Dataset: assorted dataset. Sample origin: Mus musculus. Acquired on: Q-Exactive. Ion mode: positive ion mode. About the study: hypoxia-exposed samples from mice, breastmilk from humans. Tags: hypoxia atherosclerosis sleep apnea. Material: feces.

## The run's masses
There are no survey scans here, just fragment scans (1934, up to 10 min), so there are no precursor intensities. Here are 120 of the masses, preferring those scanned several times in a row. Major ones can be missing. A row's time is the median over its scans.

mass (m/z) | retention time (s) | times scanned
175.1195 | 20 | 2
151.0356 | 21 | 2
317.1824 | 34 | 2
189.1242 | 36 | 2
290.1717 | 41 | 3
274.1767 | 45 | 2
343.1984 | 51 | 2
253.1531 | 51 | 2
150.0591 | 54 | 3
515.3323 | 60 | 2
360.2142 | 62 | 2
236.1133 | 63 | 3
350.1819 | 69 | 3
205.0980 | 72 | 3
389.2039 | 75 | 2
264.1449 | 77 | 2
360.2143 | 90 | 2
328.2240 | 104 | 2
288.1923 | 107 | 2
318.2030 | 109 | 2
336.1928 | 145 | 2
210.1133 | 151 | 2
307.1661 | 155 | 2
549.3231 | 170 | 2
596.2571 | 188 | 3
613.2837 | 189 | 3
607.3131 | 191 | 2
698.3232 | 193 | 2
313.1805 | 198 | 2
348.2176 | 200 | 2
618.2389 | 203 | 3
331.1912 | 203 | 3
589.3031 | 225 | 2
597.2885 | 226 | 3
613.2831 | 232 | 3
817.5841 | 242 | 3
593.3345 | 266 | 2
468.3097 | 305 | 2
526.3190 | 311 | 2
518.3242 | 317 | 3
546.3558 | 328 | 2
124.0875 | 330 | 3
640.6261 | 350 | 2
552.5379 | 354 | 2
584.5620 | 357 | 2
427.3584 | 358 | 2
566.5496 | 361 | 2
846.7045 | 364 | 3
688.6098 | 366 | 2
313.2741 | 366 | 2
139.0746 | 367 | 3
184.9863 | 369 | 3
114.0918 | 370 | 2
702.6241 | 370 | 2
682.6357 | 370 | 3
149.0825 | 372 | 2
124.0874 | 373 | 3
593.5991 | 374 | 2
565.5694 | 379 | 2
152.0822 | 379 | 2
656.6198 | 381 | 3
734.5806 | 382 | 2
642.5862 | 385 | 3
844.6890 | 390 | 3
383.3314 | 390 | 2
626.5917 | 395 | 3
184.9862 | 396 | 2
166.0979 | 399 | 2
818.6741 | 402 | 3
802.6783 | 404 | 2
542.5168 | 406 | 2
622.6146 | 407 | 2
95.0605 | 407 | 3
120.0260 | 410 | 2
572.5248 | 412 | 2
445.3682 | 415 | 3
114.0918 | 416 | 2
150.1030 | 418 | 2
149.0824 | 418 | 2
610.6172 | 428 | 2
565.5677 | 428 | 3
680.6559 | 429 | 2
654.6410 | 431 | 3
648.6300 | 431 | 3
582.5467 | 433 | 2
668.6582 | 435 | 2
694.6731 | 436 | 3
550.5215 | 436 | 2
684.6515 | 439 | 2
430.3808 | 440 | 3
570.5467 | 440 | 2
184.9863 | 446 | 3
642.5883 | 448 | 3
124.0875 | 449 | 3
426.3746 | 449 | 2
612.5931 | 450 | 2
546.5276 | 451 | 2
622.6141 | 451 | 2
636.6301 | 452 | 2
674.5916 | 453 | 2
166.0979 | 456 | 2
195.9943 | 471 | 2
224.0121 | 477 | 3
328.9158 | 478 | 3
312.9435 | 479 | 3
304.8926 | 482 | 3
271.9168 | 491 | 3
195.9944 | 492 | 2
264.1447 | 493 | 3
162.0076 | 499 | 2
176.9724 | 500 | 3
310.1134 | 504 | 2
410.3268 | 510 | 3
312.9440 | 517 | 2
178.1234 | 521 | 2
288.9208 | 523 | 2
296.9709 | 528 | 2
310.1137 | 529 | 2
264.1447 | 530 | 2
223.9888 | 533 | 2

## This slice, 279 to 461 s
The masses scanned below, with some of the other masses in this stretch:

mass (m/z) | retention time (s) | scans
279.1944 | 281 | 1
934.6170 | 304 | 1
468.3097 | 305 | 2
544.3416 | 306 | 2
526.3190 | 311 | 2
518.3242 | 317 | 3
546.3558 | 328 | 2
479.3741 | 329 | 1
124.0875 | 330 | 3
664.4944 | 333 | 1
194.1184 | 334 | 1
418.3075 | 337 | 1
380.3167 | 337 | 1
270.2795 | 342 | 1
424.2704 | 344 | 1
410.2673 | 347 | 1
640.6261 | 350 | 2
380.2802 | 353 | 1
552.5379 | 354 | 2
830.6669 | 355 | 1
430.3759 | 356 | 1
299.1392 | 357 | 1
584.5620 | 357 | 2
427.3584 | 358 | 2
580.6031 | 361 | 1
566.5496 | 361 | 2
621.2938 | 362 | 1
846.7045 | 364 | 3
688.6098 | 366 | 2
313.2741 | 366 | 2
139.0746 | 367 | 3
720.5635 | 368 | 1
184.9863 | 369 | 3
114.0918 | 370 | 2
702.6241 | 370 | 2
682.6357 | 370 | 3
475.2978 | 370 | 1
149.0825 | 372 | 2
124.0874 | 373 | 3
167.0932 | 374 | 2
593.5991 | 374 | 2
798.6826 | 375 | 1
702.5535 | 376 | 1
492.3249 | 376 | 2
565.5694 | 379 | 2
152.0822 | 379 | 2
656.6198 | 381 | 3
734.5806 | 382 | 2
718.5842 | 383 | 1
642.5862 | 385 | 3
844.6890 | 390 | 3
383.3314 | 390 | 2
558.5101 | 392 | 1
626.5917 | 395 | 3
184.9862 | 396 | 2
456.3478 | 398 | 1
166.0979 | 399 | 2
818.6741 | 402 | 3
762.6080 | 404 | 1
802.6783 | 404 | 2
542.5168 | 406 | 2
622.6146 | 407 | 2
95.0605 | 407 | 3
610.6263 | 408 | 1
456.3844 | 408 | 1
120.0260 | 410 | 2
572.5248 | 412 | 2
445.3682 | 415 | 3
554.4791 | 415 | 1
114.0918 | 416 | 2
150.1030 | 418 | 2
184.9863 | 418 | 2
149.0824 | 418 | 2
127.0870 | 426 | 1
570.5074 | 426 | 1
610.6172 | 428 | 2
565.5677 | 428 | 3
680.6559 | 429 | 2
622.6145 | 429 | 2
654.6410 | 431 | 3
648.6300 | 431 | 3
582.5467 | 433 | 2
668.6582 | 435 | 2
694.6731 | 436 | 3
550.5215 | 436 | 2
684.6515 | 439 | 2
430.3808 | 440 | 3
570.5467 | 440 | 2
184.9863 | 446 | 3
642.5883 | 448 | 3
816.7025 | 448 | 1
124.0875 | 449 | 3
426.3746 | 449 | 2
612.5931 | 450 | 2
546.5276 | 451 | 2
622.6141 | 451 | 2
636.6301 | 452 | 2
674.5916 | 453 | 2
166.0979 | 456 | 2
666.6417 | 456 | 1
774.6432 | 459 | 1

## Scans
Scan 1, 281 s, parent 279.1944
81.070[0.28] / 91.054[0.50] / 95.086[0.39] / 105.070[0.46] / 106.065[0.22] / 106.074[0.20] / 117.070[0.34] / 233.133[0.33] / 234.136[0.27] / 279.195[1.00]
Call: Composition C20H24N+; not identified further. Class: Dibenzocycloheptenes. What was isolated is the M+1 isotope of that ion.

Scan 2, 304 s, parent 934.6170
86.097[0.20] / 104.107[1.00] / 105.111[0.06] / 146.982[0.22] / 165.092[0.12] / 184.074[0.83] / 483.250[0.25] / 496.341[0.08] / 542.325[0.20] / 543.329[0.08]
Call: Small ions: 104.107 C5H14NO+, 86.097 C5H12N+.

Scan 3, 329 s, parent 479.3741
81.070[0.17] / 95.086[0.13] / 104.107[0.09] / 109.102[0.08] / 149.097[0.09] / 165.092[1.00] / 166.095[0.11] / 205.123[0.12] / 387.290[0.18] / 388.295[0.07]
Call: Likely formula C29H50O5 ([M+H]+, ion C29H51O5+). Class: Prenol lipids.
Fragment ions: 81.070: C6H9+; 95.086: C7H11+; 109.102: C8H13+; 149.097: C10H13O+; 165.092: C10H13O2+; 205.123: C13H17O2+

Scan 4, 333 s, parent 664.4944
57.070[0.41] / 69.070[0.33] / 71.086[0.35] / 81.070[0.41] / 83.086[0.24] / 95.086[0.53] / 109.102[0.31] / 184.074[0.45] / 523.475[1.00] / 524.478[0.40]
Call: Composition C35H71NO8P+; not identified further. Class: Glycerophospholipids.
Fragment ions: 57.070: C4H9+; 69.070: C5H9+; 71.086: C5H11+; 81.070: C6H9+; 83.086: C6H11+; 95.086: C7H11+; 109.102: C8H13+; 184.074: C5H15NO4P+; 523.475: C33H63O4+

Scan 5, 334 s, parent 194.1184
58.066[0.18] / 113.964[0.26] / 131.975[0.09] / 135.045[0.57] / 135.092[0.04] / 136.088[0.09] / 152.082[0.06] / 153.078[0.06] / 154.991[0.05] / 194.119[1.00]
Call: Composition C11H16NO2+; not identified further. Possibly formed in the source.
Fragment ions: 58.066: C3H8N+; 135.045: C8H7O2+ loss of C3H9N; 194.119: precursor

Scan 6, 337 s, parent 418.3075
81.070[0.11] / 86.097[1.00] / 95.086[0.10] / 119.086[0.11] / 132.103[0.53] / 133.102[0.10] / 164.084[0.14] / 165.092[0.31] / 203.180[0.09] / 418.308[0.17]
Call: Ion C24H40N3O3+; neutral C24H39N3O3, RDBE 7; structure open.
Fragment ions: 81.070: C6H9+; 86.097: C5H12N+; 95.086: C7H11+; 119.086: C9H11+; 132.103: C6H14NO2+; 133.102: C10H13+; 164.084: C10H12O2+•; 165.092: C10H13O2+; 203.180: C15H23+; 418.308: precursor

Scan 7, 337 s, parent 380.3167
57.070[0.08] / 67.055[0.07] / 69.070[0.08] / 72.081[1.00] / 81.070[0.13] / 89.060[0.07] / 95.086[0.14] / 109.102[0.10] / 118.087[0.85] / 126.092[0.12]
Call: Likely formula C23H41NO3 ([M+H]+, ion C23H42NO3+).
Fragment ions: 57.070: C4H9+; 67.055: C5H7+; 69.070: C5H9+; 72.081: C4H10N+; 81.070: C6H9+; 95.086: C7H11+; 109.102: C8H13+; 118.087: C5H12NO2+; 126.092: C7H12NO+

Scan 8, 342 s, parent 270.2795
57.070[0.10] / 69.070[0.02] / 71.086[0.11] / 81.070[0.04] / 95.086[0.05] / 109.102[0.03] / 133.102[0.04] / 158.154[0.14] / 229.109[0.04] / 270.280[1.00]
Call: Best ion formula, uncertain: C17H36NO+.
Fragment ions: 57.070: C4H9+; 69.070: C5H9+; 71.086: C5H11+; 81.070: C6H9+; 95.086: C7H11+; 109.102: C8H13+; 158.154: C9H20NO+; 270.280: precursor

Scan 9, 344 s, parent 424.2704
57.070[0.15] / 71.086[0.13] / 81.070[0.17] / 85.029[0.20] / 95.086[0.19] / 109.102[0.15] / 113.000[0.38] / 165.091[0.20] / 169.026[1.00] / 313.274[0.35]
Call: Best ion formula, uncertain: C23H38NO6+.

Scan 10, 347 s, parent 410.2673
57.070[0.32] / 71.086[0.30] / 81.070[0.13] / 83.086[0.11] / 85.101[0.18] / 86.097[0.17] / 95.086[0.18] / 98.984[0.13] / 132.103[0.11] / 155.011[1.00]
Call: Likely formula C19H37O6P ([M+NH4]+, ion C19H41NO6P+). Class: Glycerophospholipids.
Ranked candidates for C19H37O6P [M+NH4]+: CPA(16:0/0:0), CCCCCCCCCCCCCCCC(=O)OCC1COP(=O)(O)O1, p=0.60; not listed, p=0.40
Fragment ions: 57.070: C4H9+; 71.086: C5H11+; 81.070: C6H9+; 83.086: C6H11+; 85.101: C6H13+; 95.086: C7H11+; 98.984: H4O4P+; 155.011: C3H8O5P+

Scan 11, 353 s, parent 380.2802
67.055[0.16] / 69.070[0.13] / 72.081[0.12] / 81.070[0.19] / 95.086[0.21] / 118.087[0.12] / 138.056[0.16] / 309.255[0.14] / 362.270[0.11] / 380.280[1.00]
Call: Composition C22H38NO4+; not identified further.
Fragment ions: 67.055: C5H7+; 69.070: C5H9+; 72.081: C4H10N+; 81.070: C6H9+; 95.086: C7H11+; 118.087: C5H12NO2+; 138.056: C7H8NO2+; 362.270: C22H36NO3+ loss of H2O; 380.280: precursor

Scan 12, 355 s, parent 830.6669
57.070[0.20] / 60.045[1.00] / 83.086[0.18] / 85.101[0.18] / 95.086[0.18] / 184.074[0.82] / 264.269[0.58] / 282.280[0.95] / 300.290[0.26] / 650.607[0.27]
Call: [M+H]+ of PC 39:1, C47H92NO8P (rule-based lipid annotation).
Fragment ions: 57.070: C4H9+; 60.045: C2H6NO+; 83.086: C6H11+; 85.101: C6H13+; 95.086: C7H11+; 184.074: C5H15NO4P+; 264.269: C18H34N+; 282.280: C18H36NO+; 300.290: C18H38NO2+

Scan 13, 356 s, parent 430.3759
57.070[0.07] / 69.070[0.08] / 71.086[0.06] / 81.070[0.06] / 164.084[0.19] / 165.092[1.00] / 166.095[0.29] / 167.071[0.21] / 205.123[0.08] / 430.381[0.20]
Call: Small ions: 81.070 C6H9+, 71.086 C5H11+, 69.070 C5H9+, 57.070 C4H9+.

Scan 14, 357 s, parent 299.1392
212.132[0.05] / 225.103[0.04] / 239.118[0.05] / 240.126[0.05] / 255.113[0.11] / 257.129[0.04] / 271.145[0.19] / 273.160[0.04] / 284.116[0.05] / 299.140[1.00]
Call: Best ion formula, uncertain: C17H19N2O3+.
Fragment ions: 212.132: C14H16N2+•; 225.103: C14H13N2O+ loss of C3H6O2; 239.118: C15H15N2O+ loss of C2H4O2; 240.126: C15H16N2O+•; 255.113: C15H15N2O2+ loss of C2H4O; 257.129: C15H17N2O2+ loss of C2H2O; 271.145: C16H19N2O2+ loss of CO; 284.116: C16H16N2O3+•; 299.140: precursor

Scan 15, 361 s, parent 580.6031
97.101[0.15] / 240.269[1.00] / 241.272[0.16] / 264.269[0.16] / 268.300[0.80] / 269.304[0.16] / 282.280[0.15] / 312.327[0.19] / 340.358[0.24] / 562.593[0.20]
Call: Likely formula C38H77NO2 ([M+H]+, ion C38H78NO2+).
Ranked candidates for C38H77NO2 [M+H]+: N-[(2S,3R)-3-hydroxyoctadecan-2-yl]icosanamide, CCCCCCCCCCCCCCCCCCCC(=O)NC(C)C(O)CCCCCCCCCCCCCCC, p=0.07; CCCCCCCCCCCCCCCCCCCCCC(=O)NC(C)C(O)CCCCCCCCCCCCC (in silico), p=0.05; CCCCCCCCCCCCCCCCCCCCCC(=O)NC(O)CCCCCCCCCCCCCCC (in silico), p=0.04; not listed, p=0.84
Fragment ions: 97.101: C7H13+; 240.269: C16H34N+; 264.269: C18H34N+; 268.300: C18H38N+; 282.280: C18H36NO+; 312.327: C20H42NO+; 340.358: C22H46NO+; 562.593: C38H76NO+ loss of H2O

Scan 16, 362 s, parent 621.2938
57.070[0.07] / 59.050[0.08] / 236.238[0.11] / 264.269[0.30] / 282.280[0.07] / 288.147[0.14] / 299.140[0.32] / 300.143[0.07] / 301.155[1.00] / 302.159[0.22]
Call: Best ion formula, uncertain: C33H41N4O8+.
Fragment ions: 57.070: C4H9+; 59.050: C3H7O+; 236.238: C16H30N+; 288.147: C16H20N2O3+•; 299.140: C17H19N2O3+; 301.155: C17H21N2O3+

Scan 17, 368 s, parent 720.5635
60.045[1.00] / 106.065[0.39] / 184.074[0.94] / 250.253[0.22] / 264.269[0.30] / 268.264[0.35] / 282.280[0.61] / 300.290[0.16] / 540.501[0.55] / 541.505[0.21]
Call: Mass differences fit C6H12O6 to 540.501. Small ions: 106.065 C7H8N+, 60.045 C2H6NO+.

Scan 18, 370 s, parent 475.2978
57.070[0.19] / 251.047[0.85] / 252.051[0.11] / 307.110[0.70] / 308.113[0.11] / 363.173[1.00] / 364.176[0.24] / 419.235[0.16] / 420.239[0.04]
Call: Likely formula C28H43O4P ([M+H]+, ion C28H44O4P+).
Fragment ions: 57.070: C4H9+; 251.047: C12H12O4P+; 307.110: C16H20O4P+; 363.173: C20H28O4P+; 419.235: C24H36O4P+ loss of C4H8

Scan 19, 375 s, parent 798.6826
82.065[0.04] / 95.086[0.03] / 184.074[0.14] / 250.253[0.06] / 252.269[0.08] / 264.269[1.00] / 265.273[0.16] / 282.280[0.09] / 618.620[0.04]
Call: Lipid: HexCer 18:1;O2/23:0 (C47H91NO8, [M+H]+).
Fragment ions: 250.253: C17H32N+; 252.269: C17H34N+; 264.269: C18H34N+; 282.280: C18H36NO+

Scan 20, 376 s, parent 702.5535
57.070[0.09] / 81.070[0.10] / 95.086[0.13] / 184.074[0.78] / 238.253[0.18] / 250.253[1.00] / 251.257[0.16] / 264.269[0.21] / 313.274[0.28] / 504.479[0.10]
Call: Small ions: 95.086 C7H11+, 81.070 C6H9+, 57.070 C4H9+.

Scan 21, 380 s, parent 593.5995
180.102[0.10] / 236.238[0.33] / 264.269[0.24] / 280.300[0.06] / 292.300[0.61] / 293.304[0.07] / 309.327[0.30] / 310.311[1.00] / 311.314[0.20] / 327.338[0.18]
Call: Likely formula C38H76N2O2 ([M+H]+, ion C38H77N2O2+).
Ranked candidates for C38H76N2O2 [M+H]+: N-(2-aminoethyl)-N-octadecanoyloctadecanamide, CCCCCCCCCCCCCCCCCC(=O)N(CCN)C(=O)CCCCCCCCCCCCCCCCC, p=0.39; CCCCCCCCCCCCCCCCCC(=O)NCCNC(=O)CCCCCCCCCCCCCCCCC, p=0.18; not listed, p=0.43
Fragment ions: 236.238: C16H30N+; 264.269: C18H34N+; 280.300: C19H38N+; 292.300: C20H38N+; 309.327: C20H41N2+; 310.311: C20H40NO+; 327.338: C20H43N2O+

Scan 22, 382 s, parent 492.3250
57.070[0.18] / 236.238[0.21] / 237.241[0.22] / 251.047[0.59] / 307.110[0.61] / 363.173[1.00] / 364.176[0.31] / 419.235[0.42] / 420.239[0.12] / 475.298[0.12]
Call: Composition C28H47NO4P+; not identified further.
Fragment ions: 57.070: C4H9+; 236.238: C16H30N+; 251.047: C12H12O4P+; 307.110: C16H20O4P+; 363.173: C20H28O4P+; 419.235: C24H36O4P+ loss of C4H11N; 475.298: C28H44O4P+ loss of NH3

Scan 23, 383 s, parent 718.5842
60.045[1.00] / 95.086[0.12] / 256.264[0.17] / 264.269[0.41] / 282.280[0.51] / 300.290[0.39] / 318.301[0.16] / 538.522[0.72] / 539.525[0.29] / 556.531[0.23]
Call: Likely formula C40H79NO9 ([M+H]+, ion C40H80NO9+). Class: Fatty Acyls.
Fragment ions: 60.045: C2H6NO+; 95.086: C7H11+; 256.264: C16H34NO+; 264.269: C18H34N+; 282.280: C18H36NO+; 300.290: C18H38NO2+; 318.301: C18H40NO3+; 538.522: C34H68NO3+; 556.531: C34H70NO4+

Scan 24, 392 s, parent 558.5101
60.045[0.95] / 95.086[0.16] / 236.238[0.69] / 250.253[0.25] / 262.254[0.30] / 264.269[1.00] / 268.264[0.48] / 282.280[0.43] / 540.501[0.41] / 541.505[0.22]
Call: Likely formula C33H67NO5 ([M+H]+, ion C33H68NO5+).
Fragment ions: 60.045: C2H6NO+; 95.086: C7H11+; 236.238: C16H30N+; 250.253: C17H32N+; 262.254: C18H32N+; 264.269: C18H34N+; 268.264: C17H34NO+; 282.280: C18H36NO+; 540.501: C33H66NO4+ loss of H2O

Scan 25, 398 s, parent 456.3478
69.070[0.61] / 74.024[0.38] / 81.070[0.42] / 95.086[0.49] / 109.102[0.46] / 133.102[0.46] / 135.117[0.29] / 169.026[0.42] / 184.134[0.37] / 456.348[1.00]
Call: Composition C29H46NO3+; not identified further.
Fragment ions: 69.070: C5H9+; 74.024: C2H4NO2+; 81.070: C6H9+; 95.086: C7H11+; 109.102: C8H13+; 133.102: C10H13+; 135.117: C10H15+; 184.134: C10H18NO2+; 456.348: precursor

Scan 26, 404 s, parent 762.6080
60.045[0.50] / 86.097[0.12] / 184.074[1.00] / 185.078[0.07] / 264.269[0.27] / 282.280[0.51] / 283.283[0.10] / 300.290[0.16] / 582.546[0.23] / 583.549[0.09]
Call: Mass differences fit C6H12O6 to 582.546. Small ions: 86.097 C5H12N+, 60.045 C2H6NO+.

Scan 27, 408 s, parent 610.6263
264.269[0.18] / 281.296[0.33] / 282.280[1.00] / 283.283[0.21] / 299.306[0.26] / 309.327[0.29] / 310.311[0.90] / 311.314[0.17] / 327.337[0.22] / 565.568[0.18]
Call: Composition C38H80N3O2+; not identified further. This ion alone may not settle the call.
Fragment ions: 264.269: C18H34N+; 281.296: C18H37N2+; 282.280: C18H36NO+; 299.306: C18H39N2O+; 309.327: C20H41N2+; 310.311: C20H40NO+; 327.337: C20H43N2O+; 565.568: C36H73N2O2+ loss of C2H7N

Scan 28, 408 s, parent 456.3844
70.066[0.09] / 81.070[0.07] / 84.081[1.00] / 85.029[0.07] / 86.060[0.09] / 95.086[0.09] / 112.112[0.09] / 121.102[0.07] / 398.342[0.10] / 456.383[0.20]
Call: Level 4: C30H49NO2 | [M+H]+.
Fragment ions: 70.066: C4H8N+; 81.070: C6H9+; 84.081: C5H10N+; 85.029: C4H5O2+; 86.060: C4H8NO+; 95.086: C7H11+; 112.112: C7H14N+; 121.102: C9H13+; 398.342: C27H44NO+ loss of C3H6O; 456.383: precursor

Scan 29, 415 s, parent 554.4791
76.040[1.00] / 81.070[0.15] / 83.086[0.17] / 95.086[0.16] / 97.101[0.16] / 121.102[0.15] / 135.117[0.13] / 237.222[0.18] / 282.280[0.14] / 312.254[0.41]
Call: Composition C33H64NO5+; not identified further.
Fragment ions: 76.040: C2H6NO2+; 81.070: C6H9+; 83.086: C6H11+; 95.086: C7H11+; 97.101: C7H13+; 121.102: C9H13+; 135.117: C10H15+; 237.222: C16H29O+; 282.280: C18H36NO+; 312.254: C18H34NO3+

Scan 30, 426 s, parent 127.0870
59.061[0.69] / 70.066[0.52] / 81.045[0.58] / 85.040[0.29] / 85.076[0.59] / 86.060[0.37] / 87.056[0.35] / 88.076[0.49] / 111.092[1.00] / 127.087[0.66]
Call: Composition C6H11N2O+; not identified further.
Fragment ions: 59.061: C2H7N2+ loss of C4H4O; 70.066: C4H8N+ loss of C2H3NO; 81.045: C4H5N2+ loss of C2H6O; 85.040: C3H5N2O+ loss of C3H6; 85.076: C4H9N2+ loss of C2H2O; 86.060: C4H8NO+ loss of C2H3N; 87.056: C3H7N2O+ loss of C3H4; 88.076: C4H10NO+ loss of C2HN; 127.087: precursor

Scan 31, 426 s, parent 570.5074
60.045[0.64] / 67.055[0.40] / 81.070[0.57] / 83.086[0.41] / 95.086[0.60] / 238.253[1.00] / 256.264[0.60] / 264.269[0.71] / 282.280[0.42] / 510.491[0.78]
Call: Best ion formula, uncertain: C34H68NO5+.
Ranked candidates for C34H67NO5 [M+H]+: CCCCCCCCCCCCCCC(OC(C)=O)C(=O)NC(CO)C(O)CCCCCCCCCCCCC (in silico), p=0.11; not listed, p=0.89
Fragment ions: 60.045: C2H6NO+; 67.055: C5H7+; 81.070: C6H9+; 83.086: C6H11+; 95.086: C7H11+; 238.253: C16H32N+; 256.264: C16H34NO+; 264.269: C18H34N+; 282.280: C18H36NO+; 510.491: C32H64NO3+ loss of C2H4O2

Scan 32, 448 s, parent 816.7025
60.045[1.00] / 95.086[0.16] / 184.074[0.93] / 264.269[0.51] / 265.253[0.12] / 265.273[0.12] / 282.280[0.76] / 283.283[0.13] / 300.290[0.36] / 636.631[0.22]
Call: Small ions: 95.086 C7H11+, 60.045 C2H6NO+.

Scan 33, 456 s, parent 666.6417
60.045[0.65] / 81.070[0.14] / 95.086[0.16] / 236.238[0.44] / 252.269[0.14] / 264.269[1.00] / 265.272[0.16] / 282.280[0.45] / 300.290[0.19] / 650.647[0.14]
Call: Likely formula C42H83NO4 ([M+H]+, ion C42H84NO4+).
Fragment ions: 60.045: C2H6NO+; 81.070: C6H9+; 95.086: C7H11+; 236.238: C16H30N+; 252.269: C17H34N+; 264.269: C18H34N+; 282.280: C18H36NO+; 300.290: C18H38NO2+

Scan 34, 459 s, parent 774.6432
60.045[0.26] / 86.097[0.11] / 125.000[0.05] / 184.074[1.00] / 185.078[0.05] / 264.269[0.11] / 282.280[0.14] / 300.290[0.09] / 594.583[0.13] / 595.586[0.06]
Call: Small ions: 86.097 C5H12N+, 60.045 C2H6NO+.

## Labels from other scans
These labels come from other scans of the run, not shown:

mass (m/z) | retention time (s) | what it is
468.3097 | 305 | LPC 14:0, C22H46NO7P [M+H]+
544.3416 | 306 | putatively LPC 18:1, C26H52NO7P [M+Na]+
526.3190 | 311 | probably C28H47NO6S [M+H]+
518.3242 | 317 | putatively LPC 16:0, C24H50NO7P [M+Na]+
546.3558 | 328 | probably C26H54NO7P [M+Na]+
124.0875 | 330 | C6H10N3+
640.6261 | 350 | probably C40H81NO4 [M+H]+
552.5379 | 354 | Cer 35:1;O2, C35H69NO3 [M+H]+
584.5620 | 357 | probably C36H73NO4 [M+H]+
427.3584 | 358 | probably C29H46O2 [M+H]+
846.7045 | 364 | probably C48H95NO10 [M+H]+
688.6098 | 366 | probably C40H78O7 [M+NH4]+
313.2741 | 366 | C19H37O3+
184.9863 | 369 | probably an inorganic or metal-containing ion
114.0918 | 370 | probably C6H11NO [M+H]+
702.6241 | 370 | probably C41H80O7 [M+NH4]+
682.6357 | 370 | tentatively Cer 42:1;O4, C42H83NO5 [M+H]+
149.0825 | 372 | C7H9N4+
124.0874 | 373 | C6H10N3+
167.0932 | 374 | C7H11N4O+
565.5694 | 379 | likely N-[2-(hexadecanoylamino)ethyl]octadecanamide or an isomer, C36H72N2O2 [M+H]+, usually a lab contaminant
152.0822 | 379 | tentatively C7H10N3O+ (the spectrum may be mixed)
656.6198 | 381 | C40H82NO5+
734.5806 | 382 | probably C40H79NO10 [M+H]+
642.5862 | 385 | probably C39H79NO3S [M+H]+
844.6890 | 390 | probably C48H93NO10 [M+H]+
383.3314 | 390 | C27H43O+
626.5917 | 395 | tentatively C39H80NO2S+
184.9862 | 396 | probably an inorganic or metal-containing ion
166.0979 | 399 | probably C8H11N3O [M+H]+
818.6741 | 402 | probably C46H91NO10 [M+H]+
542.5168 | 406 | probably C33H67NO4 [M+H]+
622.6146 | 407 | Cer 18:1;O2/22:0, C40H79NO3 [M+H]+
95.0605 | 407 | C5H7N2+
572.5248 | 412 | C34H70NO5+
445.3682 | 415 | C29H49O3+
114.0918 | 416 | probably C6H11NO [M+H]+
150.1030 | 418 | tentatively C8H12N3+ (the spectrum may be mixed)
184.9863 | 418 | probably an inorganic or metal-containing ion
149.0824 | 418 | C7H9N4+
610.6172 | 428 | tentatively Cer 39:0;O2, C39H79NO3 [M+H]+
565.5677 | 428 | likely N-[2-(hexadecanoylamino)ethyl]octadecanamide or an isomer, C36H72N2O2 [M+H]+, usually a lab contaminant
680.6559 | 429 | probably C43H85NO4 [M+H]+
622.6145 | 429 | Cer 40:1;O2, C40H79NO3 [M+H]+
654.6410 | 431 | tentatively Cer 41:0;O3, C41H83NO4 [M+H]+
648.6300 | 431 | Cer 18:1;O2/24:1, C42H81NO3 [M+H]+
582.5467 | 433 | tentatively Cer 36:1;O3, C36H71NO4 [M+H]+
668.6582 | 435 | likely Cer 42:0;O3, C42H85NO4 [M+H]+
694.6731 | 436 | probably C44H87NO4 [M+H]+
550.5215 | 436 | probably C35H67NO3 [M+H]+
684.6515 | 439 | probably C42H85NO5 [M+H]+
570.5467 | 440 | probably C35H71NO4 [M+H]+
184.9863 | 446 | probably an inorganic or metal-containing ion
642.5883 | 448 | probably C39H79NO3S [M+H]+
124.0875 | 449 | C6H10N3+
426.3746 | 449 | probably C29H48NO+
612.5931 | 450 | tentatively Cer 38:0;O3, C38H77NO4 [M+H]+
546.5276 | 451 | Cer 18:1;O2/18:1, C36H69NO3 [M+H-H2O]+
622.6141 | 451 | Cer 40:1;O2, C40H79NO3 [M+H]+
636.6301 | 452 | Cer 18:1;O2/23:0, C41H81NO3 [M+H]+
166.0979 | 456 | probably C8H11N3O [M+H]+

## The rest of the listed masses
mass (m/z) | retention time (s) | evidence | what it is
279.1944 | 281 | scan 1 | perhaps an isotope peak of C20H24N+
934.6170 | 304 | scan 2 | unknown
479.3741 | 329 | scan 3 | probably C29H50O5 [M+H]+
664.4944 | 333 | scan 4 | C35H71NO8P+
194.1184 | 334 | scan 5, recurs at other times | C11H16NO2+ (perhaps background, or a peak's tail)
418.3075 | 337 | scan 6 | C24H40N3O3+
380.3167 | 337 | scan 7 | probably C23H41NO3 [M+H]+
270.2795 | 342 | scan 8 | tentatively C17H36NO+
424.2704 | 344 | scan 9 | tentatively C23H38NO6+
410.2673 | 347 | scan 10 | probably C19H37O6P [M+NH4]+
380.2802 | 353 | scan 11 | C22H38NO4+
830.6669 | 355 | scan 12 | PC 39:1, C47H92NO8P [M+H]+
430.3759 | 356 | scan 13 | unknown
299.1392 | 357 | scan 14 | tentatively C17H19N2O3+
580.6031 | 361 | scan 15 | probably C38H77NO2 [M+H]+
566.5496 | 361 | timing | probably [M+H-H2O]+ of the molecule that gives 584.5620 (C36H73NO4)
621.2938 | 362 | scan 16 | tentatively C33H41N4O8+
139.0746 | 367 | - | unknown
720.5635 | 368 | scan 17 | unknown
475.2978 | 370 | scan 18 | probably C28H43O4P [M+H]+
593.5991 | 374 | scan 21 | probably C38H76N2O2 [M+H]+
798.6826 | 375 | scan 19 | HexCer 18:1;O2/23:0, C47H91NO8 [M+H]+
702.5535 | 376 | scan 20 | unknown
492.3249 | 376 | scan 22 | C28H47NO4P+
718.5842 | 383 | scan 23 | probably C40H79NO9 [M+H]+
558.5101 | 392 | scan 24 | probably C33H67NO5 [M+H]+
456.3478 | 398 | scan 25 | C29H46NO3+
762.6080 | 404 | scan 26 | unknown
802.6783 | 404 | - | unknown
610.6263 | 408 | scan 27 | probably C38H80N3O2+
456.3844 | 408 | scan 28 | probably C30H49NO2 [M+H]+
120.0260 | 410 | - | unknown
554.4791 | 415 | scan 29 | C33H64NO5+
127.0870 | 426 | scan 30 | C6H11N2O+
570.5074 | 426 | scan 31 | tentatively C34H68NO5+
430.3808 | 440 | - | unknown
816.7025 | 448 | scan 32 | unknown
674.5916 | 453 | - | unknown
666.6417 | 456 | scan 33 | probably C42H83NO4 [M+H]+
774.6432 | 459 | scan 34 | unknown

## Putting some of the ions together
- At 357 s, 2 masses probably come from one molecule, C36H73NO4: 584.5620 [M+H]+ and 566.5496 [M+H-H2O]+.